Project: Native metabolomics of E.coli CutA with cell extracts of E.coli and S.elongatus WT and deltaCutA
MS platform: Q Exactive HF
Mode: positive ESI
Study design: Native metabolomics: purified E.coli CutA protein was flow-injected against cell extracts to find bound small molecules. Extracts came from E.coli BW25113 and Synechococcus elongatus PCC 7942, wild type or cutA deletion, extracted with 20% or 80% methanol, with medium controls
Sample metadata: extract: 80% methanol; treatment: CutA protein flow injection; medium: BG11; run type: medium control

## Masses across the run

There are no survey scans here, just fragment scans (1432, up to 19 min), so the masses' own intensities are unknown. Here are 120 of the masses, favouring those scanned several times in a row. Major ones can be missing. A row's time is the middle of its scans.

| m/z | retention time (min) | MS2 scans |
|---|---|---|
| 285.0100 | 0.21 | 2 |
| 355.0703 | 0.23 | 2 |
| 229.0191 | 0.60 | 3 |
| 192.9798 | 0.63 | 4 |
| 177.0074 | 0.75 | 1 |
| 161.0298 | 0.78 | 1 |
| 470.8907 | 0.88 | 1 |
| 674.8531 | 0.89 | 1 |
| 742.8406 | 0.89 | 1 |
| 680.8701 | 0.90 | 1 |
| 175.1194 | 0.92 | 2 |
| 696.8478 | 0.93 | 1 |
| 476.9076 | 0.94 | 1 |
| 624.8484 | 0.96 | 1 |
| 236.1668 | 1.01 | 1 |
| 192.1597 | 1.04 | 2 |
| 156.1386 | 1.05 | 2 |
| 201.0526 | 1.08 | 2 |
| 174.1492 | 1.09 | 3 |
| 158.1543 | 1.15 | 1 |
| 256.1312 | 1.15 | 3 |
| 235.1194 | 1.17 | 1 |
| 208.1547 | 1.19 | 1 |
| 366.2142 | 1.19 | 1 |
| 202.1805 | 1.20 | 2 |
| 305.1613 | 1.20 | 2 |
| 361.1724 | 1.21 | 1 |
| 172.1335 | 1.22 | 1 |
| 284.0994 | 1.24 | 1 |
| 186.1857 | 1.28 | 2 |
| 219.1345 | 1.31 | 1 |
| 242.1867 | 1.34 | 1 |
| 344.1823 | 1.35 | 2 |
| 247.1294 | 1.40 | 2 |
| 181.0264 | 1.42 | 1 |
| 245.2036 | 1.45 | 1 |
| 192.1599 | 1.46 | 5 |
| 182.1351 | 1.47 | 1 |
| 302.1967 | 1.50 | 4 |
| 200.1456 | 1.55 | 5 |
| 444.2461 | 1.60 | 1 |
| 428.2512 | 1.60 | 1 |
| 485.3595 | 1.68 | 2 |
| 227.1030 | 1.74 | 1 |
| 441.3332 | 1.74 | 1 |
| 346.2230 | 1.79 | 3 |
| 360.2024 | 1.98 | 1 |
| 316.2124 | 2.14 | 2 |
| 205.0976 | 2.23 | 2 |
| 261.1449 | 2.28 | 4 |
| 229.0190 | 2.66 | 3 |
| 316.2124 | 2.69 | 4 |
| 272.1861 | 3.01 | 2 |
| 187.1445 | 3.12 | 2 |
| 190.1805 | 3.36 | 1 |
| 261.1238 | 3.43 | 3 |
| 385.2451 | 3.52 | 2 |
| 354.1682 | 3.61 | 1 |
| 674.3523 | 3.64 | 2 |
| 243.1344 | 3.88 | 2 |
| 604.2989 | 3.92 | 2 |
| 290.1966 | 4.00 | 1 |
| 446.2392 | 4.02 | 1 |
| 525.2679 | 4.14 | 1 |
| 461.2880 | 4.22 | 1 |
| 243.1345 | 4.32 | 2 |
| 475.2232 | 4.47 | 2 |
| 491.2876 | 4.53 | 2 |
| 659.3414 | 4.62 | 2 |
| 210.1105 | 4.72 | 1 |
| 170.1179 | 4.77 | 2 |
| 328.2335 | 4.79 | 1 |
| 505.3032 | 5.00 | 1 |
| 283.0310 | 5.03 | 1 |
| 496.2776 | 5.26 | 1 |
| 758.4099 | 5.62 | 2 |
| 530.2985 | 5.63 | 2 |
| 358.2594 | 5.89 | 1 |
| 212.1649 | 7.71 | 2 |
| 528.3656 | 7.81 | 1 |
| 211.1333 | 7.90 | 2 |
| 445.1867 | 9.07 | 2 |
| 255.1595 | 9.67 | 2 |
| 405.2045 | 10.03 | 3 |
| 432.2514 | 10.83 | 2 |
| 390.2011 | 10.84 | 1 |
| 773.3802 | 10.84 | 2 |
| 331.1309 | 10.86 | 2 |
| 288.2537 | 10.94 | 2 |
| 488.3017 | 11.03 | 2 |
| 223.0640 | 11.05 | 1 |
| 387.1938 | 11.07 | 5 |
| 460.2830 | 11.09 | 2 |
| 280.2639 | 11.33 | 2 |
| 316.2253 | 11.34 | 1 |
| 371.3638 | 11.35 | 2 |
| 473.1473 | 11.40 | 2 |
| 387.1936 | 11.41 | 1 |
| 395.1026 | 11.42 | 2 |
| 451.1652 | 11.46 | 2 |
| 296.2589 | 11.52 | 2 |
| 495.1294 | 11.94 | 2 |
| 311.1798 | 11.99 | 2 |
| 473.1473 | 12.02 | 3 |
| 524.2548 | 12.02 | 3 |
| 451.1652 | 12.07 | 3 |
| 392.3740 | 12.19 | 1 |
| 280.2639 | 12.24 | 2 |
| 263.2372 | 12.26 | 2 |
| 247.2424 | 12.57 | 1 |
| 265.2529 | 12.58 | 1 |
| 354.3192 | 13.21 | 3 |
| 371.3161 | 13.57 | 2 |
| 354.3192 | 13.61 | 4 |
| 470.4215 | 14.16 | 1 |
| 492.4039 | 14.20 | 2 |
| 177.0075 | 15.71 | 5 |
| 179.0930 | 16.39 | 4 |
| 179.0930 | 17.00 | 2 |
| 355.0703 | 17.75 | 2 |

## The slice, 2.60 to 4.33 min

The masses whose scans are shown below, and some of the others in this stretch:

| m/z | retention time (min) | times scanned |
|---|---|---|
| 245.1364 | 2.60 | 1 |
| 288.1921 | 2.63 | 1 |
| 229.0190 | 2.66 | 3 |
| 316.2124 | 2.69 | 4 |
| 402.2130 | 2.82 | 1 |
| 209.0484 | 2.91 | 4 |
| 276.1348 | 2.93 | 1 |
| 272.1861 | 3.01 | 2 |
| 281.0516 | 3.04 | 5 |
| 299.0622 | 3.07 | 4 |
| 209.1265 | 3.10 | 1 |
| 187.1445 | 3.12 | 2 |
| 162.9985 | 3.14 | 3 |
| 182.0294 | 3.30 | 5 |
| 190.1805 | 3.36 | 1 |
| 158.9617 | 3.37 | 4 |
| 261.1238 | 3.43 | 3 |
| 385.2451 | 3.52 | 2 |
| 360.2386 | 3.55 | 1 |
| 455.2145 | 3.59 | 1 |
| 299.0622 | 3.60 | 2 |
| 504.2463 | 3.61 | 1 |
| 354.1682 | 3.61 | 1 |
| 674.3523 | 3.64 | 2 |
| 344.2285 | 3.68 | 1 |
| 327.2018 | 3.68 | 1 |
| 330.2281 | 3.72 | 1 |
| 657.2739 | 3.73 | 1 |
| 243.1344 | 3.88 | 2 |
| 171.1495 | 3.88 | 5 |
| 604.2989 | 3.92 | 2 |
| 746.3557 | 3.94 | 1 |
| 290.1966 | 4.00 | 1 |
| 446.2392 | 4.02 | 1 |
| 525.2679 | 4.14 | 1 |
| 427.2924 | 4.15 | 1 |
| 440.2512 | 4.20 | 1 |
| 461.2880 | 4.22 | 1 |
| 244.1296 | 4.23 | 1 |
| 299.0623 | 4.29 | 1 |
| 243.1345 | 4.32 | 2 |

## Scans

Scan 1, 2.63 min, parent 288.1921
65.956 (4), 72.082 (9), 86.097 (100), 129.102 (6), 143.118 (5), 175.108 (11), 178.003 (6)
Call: [M+H]+ of C13H25N3O4; a weak lead is Ile-Gly-Val, CCC(C)C(N)C(=O)NCC(=O)NC(C(=O)O)C(C)C or something close to it. Estimated probability 0.55.
Peak formulas, by exact mass:
m/z 72.082 C4H10N+
m/z 86.097 C5H12N+
m/z 129.102 C6H13N2O+
m/z 143.118 C7H15N2O+
m/z 175.108 C7H15N2O3+

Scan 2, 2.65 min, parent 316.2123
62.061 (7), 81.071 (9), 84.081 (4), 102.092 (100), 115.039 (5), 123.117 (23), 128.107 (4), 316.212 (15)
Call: C16H30NO5+; most likely C16H29NO5 as [M+H]+. No structure assigned. Estimated probability 0.91. Class: Fatty Acyls.
Peak formulas, by exact mass:
m/z 62.061 C2H8NO+
m/z 81.071 C6H9+
m/z 84.081 C5H10N+
m/z 102.092 C5H12NO+
m/z 115.039 C5H7O3+
m/z 123.117 C9H15+
m/z 316.212 C16H30NO5+ (precursor)
Structure candidates for C16H29NO5 [M+H]+, most likely first:
COC(=O)CCC(=O)OCCN1C(C)(C)CC(O)CC1(C)C (11%)
CC1(C)CC(OC(=O)CCCC(=O)O)CC(C)(C)N1CCO (in silico) (3%)
COC(=O)CCC(=O)OC1CC(C)(C)N(CCO)C(C)(C)C1 (in silico) (3%)
none of these (83%)

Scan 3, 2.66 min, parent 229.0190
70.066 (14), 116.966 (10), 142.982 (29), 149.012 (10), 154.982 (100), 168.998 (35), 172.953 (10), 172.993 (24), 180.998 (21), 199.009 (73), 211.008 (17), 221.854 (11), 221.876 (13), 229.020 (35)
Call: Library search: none. No formula scored well. Losses from the precursor: H2O to 211.008, CH2O to 199.009, C2H4O2 to 168.998.

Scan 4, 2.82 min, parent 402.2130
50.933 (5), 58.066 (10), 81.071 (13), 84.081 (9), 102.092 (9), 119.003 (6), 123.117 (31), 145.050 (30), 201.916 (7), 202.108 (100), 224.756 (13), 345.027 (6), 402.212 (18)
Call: C19H32NO8+; most likely C19H31NO8 as [M+H]+. No structure assigned. Estimated probability 0.95.
Peak formulas, by exact mass:
m/z 58.066 C3H8N+
m/z 81.071 C6H9+
m/z 84.081 C5H10N+
m/z 102.092 C5H12NO+
m/z 123.117 C9H15+
m/z 145.050 C6H9O4+
m/z 202.108 C9H16NO4+
m/z 402.212 C19H32NO8+ (precursor)
Structure candidates for C19H31NO8 [M+H]+, most likely first:
CC1(C)CC(OC(=O)CCC(=O)O)CC(C)(C)N1CCOC(=O)CCC(=O)O (in silico) (22%)
none of these (78%)

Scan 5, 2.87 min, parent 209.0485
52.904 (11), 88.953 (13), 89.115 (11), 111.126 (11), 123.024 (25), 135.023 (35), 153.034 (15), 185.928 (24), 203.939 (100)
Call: Likely inorganic or metal-containing ion. A better scan would help confirm this. Estimated probability 0.78.

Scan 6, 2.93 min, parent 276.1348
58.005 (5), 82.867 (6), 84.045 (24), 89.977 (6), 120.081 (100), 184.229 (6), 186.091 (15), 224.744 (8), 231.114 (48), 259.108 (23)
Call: The ion is C14H18N3O3+. Estimated probability 1.00.
Peak formulas, by exact mass:
m/z 84.045 C4H6NO+
m/z 120.081 C8H10N+
m/z 186.091 C12H12NO+
m/z 231.114 C13H15N2O2+
m/z 259.108 C14H15N2O3+

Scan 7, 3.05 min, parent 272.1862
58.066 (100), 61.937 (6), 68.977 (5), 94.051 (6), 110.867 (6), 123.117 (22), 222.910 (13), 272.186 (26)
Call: Tentative composition C14H26NO4+. Estimated probability 0.78.
Peak formulas, by exact mass:
m/z 58.066 C3H8N+
m/z 123.117 C9H15+
m/z 272.186 C14H26NO4+ (precursor)

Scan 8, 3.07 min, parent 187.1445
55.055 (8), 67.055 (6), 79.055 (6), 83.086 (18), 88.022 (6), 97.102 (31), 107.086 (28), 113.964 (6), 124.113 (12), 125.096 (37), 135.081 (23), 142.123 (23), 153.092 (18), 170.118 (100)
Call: C9H19N2O2+; most likely C9H18N2O2 as [M+H]+. No structure assigned. Estimated probability 0.87.
Peak formulas, by exact mass:
m/z 55.055 C4H7+
m/z 67.055 C5H7+
m/z 79.055 C6H7+
m/z 83.086 C6H11+
m/z 97.102 C7H13+
m/z 107.086 C8H11+
m/z 124.113 C8H14N+
m/z 125.096 C8H13O+
m/z 142.123 C8H16NO+
m/z 170.118 C9H16NO2+
Structure candidates for C9H18N2O2 [M+H]+, most likely first:
nonanediamide, NC(=O)CCCCCCCC(N)=O (48%)
none of these (52%)

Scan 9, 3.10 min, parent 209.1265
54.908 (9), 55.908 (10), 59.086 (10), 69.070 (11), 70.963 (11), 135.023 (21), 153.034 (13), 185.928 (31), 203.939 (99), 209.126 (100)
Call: Elutes with scan 8, and the two masses fit one molecule, C9H18N2O2, as [M+H]+ there and [M+Na]+ here. So this ion is probably C9H18N2NaO2+.

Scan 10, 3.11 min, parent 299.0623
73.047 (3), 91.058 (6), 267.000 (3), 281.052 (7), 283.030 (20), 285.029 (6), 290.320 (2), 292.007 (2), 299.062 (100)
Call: Likely metal adduct ion. Estimated probability 0.52.

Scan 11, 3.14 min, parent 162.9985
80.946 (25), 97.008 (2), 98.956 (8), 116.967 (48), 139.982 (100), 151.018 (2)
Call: Likely inorganic or metal-containing ion. Estimated probability 0.80.

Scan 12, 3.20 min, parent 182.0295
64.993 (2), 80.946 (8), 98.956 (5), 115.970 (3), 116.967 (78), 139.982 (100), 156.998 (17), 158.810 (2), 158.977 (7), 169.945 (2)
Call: Likely inorganic or metal-containing ion. Estimated probability 0.80.

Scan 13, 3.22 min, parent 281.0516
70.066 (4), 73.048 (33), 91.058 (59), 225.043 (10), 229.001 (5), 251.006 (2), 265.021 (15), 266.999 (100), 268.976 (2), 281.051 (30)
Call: Likely siloxane background ion. Estimated probability 0.95.

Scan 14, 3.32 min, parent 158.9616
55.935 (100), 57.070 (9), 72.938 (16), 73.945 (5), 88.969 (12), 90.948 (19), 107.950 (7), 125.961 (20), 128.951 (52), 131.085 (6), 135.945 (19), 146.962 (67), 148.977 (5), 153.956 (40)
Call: Likely salt cluster ion. Estimated probability 0.80.

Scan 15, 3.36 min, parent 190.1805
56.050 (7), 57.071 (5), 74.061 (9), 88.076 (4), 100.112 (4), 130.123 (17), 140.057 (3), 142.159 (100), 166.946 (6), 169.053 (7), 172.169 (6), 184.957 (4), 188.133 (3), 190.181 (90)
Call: C10H24NO2+; most likely C10H23NO2 as [M+H]+. No structure assigned. Estimated probability 0.76. Class: Organonitrogen compounds.
Peak formulas, by exact mass:
m/z 56.050 C3H6N+
m/z 57.071 C4H9+
m/z 74.061 C3H8NO+
m/z 88.076 C4H10NO+
m/z 100.112 C6H14N+
m/z 130.123 C7H16NO+
m/z 142.159 C9H20N+
m/z 172.169 C10H22NO+
m/z 190.181 C10H24NO2+ (precursor)
Structure candidates for C10H23NO2 [M+H]+, most likely first:
N-butyl-N-(2-hydroxyethyl)butan-1-amine oxide, CCCC[N+]([O-])(CCO)CCCC (in silico) (8%)
2-(dibutylamino)ethane-1,1-diol, CCCCN(CCCC)CC(O)O (4%)
none of these (88%)

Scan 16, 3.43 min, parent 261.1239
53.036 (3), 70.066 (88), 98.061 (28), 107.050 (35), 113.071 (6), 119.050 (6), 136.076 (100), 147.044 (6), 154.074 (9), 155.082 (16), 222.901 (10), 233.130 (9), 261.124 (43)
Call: [M+H]+, C14H16N2O3, O=C1C(Cc2ccc(O)cc2)N=C(O)C2CCCN12, cyclo(tyrosyl-prolyl) [level 2].
Peak formulas, by exact mass:
m/z 70.066 C4H8N+ pyrrolinium (proline/pyrrolidine immonium)
m/z 98.061 C5H8NO+
m/z 107.050 C7H7O+ hydroxybenzyl
m/z 113.071 C5H9N2O+
m/z 119.050 C8H7O+
m/z 136.076 C8H10NO+ tyrosine immonium
m/z 147.044 C9H7O2+
m/z 155.082 C7H11N2O2+
m/z 233.130 C13H17N2O2+
m/z 261.124 C14H17N2O3+ (precursor)

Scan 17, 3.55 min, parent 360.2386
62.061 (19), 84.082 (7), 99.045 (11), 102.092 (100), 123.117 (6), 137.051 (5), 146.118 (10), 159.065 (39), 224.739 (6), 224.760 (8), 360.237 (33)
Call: Tentative composition C18H34NO6+. Estimated probability 0.81.
Peak formulas, by exact mass:
m/z 62.061 C2H8NO+
m/z 84.082 C5H10N+
m/z 99.045 C5H7O2+
m/z 102.092 C5H12NO+
m/z 123.117 C9H15+
m/z 146.118 C7H16NO2+
m/z 159.065 C7H11O4+
m/z 360.237 C18H34NO6+ (precursor)

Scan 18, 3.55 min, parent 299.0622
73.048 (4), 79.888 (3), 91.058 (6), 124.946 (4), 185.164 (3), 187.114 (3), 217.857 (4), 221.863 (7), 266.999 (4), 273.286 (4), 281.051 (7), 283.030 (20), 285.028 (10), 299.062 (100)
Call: Likely metal adduct ion. Estimated probability 0.52.

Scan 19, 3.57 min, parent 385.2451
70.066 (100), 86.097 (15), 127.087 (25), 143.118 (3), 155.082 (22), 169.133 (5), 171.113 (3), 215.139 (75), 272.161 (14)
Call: C18H33N4O5+; most likely C18H32N4O5 as [M+H]+. No structure assigned. Estimated probability 0.99.
Peak formulas, by exact mass:
m/z 70.066 C4H8N+
m/z 86.097 C5H12N+
m/z 127.087 C6H11N2O+
m/z 155.082 C7H11N2O2+
m/z 169.133 C9H17N2O+
m/z 215.139 C10H19N2O3+
m/z 272.161 C12H22N3O4+
Structure candidates for C18H32N4O5 [M+H]+, most likely first:
CC(C)CC(N)C(=O)NCC(=O)N1CCCC1C(=O)NC(C(=O)O)C(C)C (in silico) (11%)
CCC(C)C(N)C(=O)NCC(=O)N1CCCC1C(=O)NC(C(=O)O)C(C)C (in silico) (9%)
none of these (80%)

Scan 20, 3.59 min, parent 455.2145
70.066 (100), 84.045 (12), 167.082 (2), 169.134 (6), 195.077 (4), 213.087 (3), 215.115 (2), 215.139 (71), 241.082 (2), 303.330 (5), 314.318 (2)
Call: C20H31N4O8+; most likely C20H30N4O8 as [M+H]+. No structure assigned. Estimated probability 0.95.
Peak formulas, by exact mass:
m/z 70.066 C4H8N+
m/z 84.045 C4H6NO+
m/z 169.134 C9H17N2O+
m/z 195.077 C9H11N2O3+
m/z 215.139 C10H19N2O3+
Structure candidates for C20H30N4O8 [M+H]+, most likely first:
CC(C)C(NC(=O)C1CCCN1C(=O)C(CCC(=O)O)NC(=O)C1CCC(=O)N1)C(=O)O (in silico) (20%)
none of these (80%)

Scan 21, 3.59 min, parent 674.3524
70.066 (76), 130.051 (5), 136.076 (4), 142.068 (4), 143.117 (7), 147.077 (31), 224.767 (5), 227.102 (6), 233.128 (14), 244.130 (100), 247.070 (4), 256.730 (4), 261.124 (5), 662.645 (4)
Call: [M+H]+ of C32H47N7O9; a weak lead is CC(N)C(=O)NC(C(=O)N1CCCC1C(=O)NC(Cc1ccc(O)cc1)C(=O)N1CCCC1C(=O)NC(CCC(N)=O)C(=O)O)C(C)C or something close to it. Estimated probability 0.55. Class: Carboxylic acids and derivatives.
Peak formulas, by exact mass:
m/z 70.066 C4H8N+
m/z 130.051 C5H8NO3+
m/z 136.076 C8H10NO+
m/z 147.077 C5H11N2O3+
m/z 233.128 C13H17N2O2+
m/z 244.130 C10H18N3O4+
m/z 261.124 C14H17N2O3+

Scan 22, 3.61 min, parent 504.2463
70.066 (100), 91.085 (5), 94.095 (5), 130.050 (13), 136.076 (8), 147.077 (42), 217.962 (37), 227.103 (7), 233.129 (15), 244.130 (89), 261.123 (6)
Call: The ion is C24H34N5O7+. Estimated probability 1.00.
Peak formulas, by exact mass:
m/z 70.066 C4H8N+
m/z 130.050 C5H8NO3+
m/z 136.076 C8H10NO+
m/z 147.077 C5H11N2O3+
m/z 227.103 C10H15N2O4+
m/z 233.129 C13H17N2O2+
m/z 244.130 C10H18N3O4+
m/z 261.123 C14H17N2O3+

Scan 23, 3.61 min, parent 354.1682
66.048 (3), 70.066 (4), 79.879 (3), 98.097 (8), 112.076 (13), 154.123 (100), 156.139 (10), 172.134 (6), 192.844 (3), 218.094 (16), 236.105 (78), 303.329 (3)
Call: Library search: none. Candidate ion formulas, none certain: C14H29NO7P+, score 0.73; C19H25NNaO4+, score 0.09. If C14H29NO7P+: peaks explained: 236.105 C9H19NO4P+, 218.094 C9H17NO3P+, 172.134 C9H18NO2+, 156.139 C9H18NO+, 154.123 C9H16NO+, 112.076 C6H10NO+, 98.097 C6H12N+, 70.066 C4H8N+.

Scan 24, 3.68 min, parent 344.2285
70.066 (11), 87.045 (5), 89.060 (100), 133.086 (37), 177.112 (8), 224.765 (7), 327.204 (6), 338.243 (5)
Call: [M+NH4]+ of C14H30O8: heptaethylene glycol, OCCOCCOCCOCCOCCOCCOCCO. Estimated probability 0.94.
Peak formulas, by exact mass:
m/z 87.045 C4H7O2+
m/z 89.060 C4H9O2+
m/z 133.086 C6H13O3+
m/z 177.112 C8H17O4+
Structure candidates for C14H30O8 [M+NH4]+, most likely first:
heptaethylene glycol, OCCOCCOCCOCCOCCOCCOCCO (94%)
none of these (6%)

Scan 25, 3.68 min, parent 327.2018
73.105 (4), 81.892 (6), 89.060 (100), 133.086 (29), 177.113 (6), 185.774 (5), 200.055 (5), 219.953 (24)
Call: Appears at about the same time as scan 24, and together they fit one molecule, C14H30O8, as [M+NH4]+ there and [M+H]+ here. [M+H]+ of C14H30O8: heptaethylene glycol, OCCOCCOCCOCCOCCOCCOCCO. Estimated probability 0.95.
Peak formulas, by exact mass:
m/z 89.060 C4H9O2+
m/z 133.086 C6H13O3+
m/z 177.113 C8H17O4+
Structure candidates for C14H30O8 [M+H]+, most likely first:
heptaethylene glycol, OCCOCCOCCOCCOCCOCCOCCO (95%)
none of these (5%)

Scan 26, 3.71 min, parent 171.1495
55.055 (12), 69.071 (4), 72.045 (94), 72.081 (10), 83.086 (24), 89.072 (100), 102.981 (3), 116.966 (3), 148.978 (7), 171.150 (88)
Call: C9H19N2O+; most likely C9H18N2O as [M+H]+. No structure assigned. Estimated probability 0.90.
Peak formulas, by exact mass:
m/z 55.055 C4H7+
m/z 72.045 C3H6NO+
m/z 72.081 C4H10N+
m/z 83.086 C6H11+
m/z 89.072 C3H9N2O+
m/z 171.150 C9H19N2O+ (precursor)
Structure candidates for C9H18N2O [M+H]+, most likely first:
3-Cyclohexyl-1,1-dimethylurea, CN(C)C(=O)NC1CCCCC1 (28%)
none of these (72%)

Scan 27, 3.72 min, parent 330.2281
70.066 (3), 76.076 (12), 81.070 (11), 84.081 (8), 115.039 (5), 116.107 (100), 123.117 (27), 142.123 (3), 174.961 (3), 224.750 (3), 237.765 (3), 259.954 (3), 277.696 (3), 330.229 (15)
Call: C17H32NO5+; most likely C17H31NO5 as [M+H]+. No structure assigned. Estimated probability 0.96.
Peak formulas, by exact mass:
m/z 76.076 C3H10NO+
m/z 81.070 C6H9+
m/z 84.081 C5H10N+
m/z 115.039 C5H7O3+
m/z 116.107 C6H14NO+
m/z 123.117 C9H15+
m/z 330.229 C17H32NO5+ (precursor)
Structure candidates for C17H31NO5 [M+H]+, most likely first:
COCCN1C(C)(C)CC(OC(=O)CCCC(=O)O)CC1(C)C (in silico) (9%)
COCCN1C(C)(C)CC(OC(=O)CCC(=O)OC)CC1(C)C (in silico) (6%)
none of these (85%)

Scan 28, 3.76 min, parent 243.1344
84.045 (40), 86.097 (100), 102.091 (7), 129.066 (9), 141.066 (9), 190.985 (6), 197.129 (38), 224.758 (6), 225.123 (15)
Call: C11H19N2O4+; most likely C11H18N2O4 as [M+H]+. No structure assigned. Estimated probability 0.83. Class: Carboxylic acids and derivatives.
Peak formulas, by exact mass:
m/z 84.045 C4H6NO+
m/z 86.097 C5H12N+
m/z 102.091 C5H12NO+
m/z 129.066 C5H9N2O2+
m/z 141.066 C6H9N2O2+
m/z 197.129 C10H17N2O2+
Structure candidates for C11H18N2O4 [M+H]+, most likely first:
3-(5-butan-2-yl-3,6-dioxopiperazin-2-yl)propanoic acid, CCC(C)C1NC(=O)C(CCC(=O)O)NC1=O (7%)
PyroglutamylIsoleucine, CCC(C)C(NC(=O)C1CCC(=O)N1)C(=O)O (6%)
Pyroglutamylleucine, CC(C)CC(NC(=O)C1CCC(=O)N1)C(=O)O (5%)
none of these (82%)

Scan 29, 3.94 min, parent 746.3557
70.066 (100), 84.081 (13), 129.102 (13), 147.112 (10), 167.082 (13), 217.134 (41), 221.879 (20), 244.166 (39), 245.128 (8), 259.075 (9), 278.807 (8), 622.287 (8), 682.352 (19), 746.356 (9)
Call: C35H52N7O9S+; most likely C35H51N7O9S as [M+H]+. No structure assigned. Estimated probability 0.94.
Peak formulas, by exact mass:
m/z 70.066 C4H8N+
m/z 84.081 C5H10N+
m/z 129.102 C6H13N2O+
m/z 147.112 C6H15N2O2+
m/z 167.082 C8H11N2O2+
m/z 217.134 C13H17N2O+
m/z 244.166 C11H22N3O3+
m/z 746.356 C35H52N7O9S+ (precursor)
Structure candidates for C35H51N7O9S [M+H]+, most likely first:
CS(=O)CCC(NC(=O)C1CCC(=O)N1)C(=O)N1CCCC1C(=O)NC(Cc1ccccc1)C(=O)N1CCCC1C(=O)NC(CCCCN)C(=O)O (in silico) (20%)
none of these (80%)

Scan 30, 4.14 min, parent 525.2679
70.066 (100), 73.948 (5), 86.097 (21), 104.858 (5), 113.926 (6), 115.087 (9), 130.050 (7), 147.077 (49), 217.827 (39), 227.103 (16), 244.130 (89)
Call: The ion is C23H37N6O8+. Estimated probability 0.94.
Peak formulas, by exact mass:
m/z 70.066 C4H8N+
m/z 86.097 C5H12N+
m/z 115.087 C5H11N2O+
m/z 130.050 C5H8NO3+
m/z 147.077 C5H11N2O3+
m/z 227.103 C10H15N2O4+
m/z 244.130 C10H18N3O4+

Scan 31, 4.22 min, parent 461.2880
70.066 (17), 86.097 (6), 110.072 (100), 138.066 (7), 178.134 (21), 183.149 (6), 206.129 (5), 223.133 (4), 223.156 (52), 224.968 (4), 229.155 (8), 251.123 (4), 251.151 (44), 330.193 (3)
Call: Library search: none. Candidate ion formulas, none certain: C23H37N6O4+, score 0.16. Fragments with one fitting formula: 138.066 C6H8N3O+, 110.072 C5H8N3+, 86.097 C5H12N+. Possible markers: 110.072 (histidine immonium).

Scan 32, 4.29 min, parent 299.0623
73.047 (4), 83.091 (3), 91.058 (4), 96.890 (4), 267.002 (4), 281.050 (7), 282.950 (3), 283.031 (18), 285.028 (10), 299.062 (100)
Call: Likely metal adduct ion. Estimated probability 0.52.

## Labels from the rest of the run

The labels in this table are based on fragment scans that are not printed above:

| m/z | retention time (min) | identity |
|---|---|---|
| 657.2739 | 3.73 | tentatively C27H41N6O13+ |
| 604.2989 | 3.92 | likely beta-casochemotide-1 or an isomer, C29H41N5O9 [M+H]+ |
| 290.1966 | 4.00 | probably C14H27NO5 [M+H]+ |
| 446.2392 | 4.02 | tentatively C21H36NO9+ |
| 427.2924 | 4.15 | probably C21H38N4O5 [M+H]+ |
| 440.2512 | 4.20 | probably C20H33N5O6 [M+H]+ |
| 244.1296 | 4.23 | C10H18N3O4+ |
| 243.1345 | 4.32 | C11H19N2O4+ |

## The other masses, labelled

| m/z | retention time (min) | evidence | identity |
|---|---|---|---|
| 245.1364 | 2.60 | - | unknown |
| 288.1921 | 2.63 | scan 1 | tentatively Ile-Gly-Val or an isomer, C13H25N3O4 [M+H]+ |
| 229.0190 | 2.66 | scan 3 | unknown |
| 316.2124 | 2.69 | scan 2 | probably C16H29NO5 [M+H]+ |
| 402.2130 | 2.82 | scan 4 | probably C19H31NO8 [M+H]+ |
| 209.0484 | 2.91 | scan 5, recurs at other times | probably an inorganic or metal-containing ion (perhaps background, or a peak's tail) |
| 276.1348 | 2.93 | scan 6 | C14H18N3O3+ |
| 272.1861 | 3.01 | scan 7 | tentatively C14H26NO4+ |
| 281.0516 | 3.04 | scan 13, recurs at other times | probably a siloxane background ion (perhaps background, or a peak's tail) |
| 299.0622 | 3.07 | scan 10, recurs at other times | probably a metal adduct ion (perhaps background, or a peak's tail) |
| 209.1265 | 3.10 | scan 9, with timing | probably [M+Na]+ of the molecule that gives 187.1445 (C9H18N2O2) |
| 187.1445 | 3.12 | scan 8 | probably C9H18N2O2 [M+H]+ |
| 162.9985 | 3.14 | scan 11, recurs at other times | probably an inorganic or metal-containing ion (perhaps background, or a peak's tail) |
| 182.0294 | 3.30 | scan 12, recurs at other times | probably an inorganic or metal-containing ion (perhaps background, or a peak's tail) |
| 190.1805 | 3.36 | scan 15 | probably C10H23NO2 [M+H]+ |
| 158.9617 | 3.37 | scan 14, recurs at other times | probably a salt cluster ion (perhaps background, or a peak's tail) |
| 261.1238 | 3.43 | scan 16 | putatively cyclo(tyrosyl-prolyl), C14H16N2O3 [M+H]+ |
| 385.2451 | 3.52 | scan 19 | probably C18H32N4O5 [M+H]+ |
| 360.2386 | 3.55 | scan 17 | tentatively C18H34NO6+ |
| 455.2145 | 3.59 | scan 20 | probably C20H30N4O8 [M+H]+ |
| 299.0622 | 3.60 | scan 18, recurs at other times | probably a metal adduct ion (perhaps background, or a peak's tail) |
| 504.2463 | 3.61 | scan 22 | C24H34N5O7+ |
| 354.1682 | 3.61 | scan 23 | unknown |
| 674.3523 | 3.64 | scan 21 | tentatively CC(N)C(=O)NC(C(=O)N1CCCC1C(=O)NC(Cc1ccc(O)cc1)C(=O)N1CCCC1C(=O)NC(CCC(N)=O)C(=O)O)C(C)C or an isomer, C32H47N7O9 [M+H]+ |
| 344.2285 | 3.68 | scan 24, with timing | probably [M+NH4]+ of the molecule that gives 327.2018 (heptaethylene glycol), usually a lab contaminant |
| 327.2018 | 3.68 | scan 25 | heptaethylene glycol, C14H30O8 [M+H]+, usually a lab contaminant |
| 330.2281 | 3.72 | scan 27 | probably C17H31NO5 [M+H]+ |
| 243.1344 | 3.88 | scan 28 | probably C11H18N2O4 [M+H]+ |
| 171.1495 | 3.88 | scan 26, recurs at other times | probably C9H18N2O [M+H]+ (perhaps background, or a peak's tail) |
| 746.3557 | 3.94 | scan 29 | probably C35H51N7O9S [M+H]+ |
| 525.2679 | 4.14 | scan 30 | C23H37N6O8+ |
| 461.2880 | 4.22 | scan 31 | unknown |
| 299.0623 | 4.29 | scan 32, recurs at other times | probably a metal adduct ion (perhaps background, or a peak's tail) |

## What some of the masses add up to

- At 3.12 min, 2 masses probably come from one molecule, C9H18N2O2: 187.1445 [M+H]+ and 209.1265 [M+Na]+.
- At 3.68 min, 2 masses probably come from one molecule, heptaethylene glycol (C14H30O8), usually a lab contaminant: 327.2018 [M+H]+ and 344.2285 [M+NH4]+.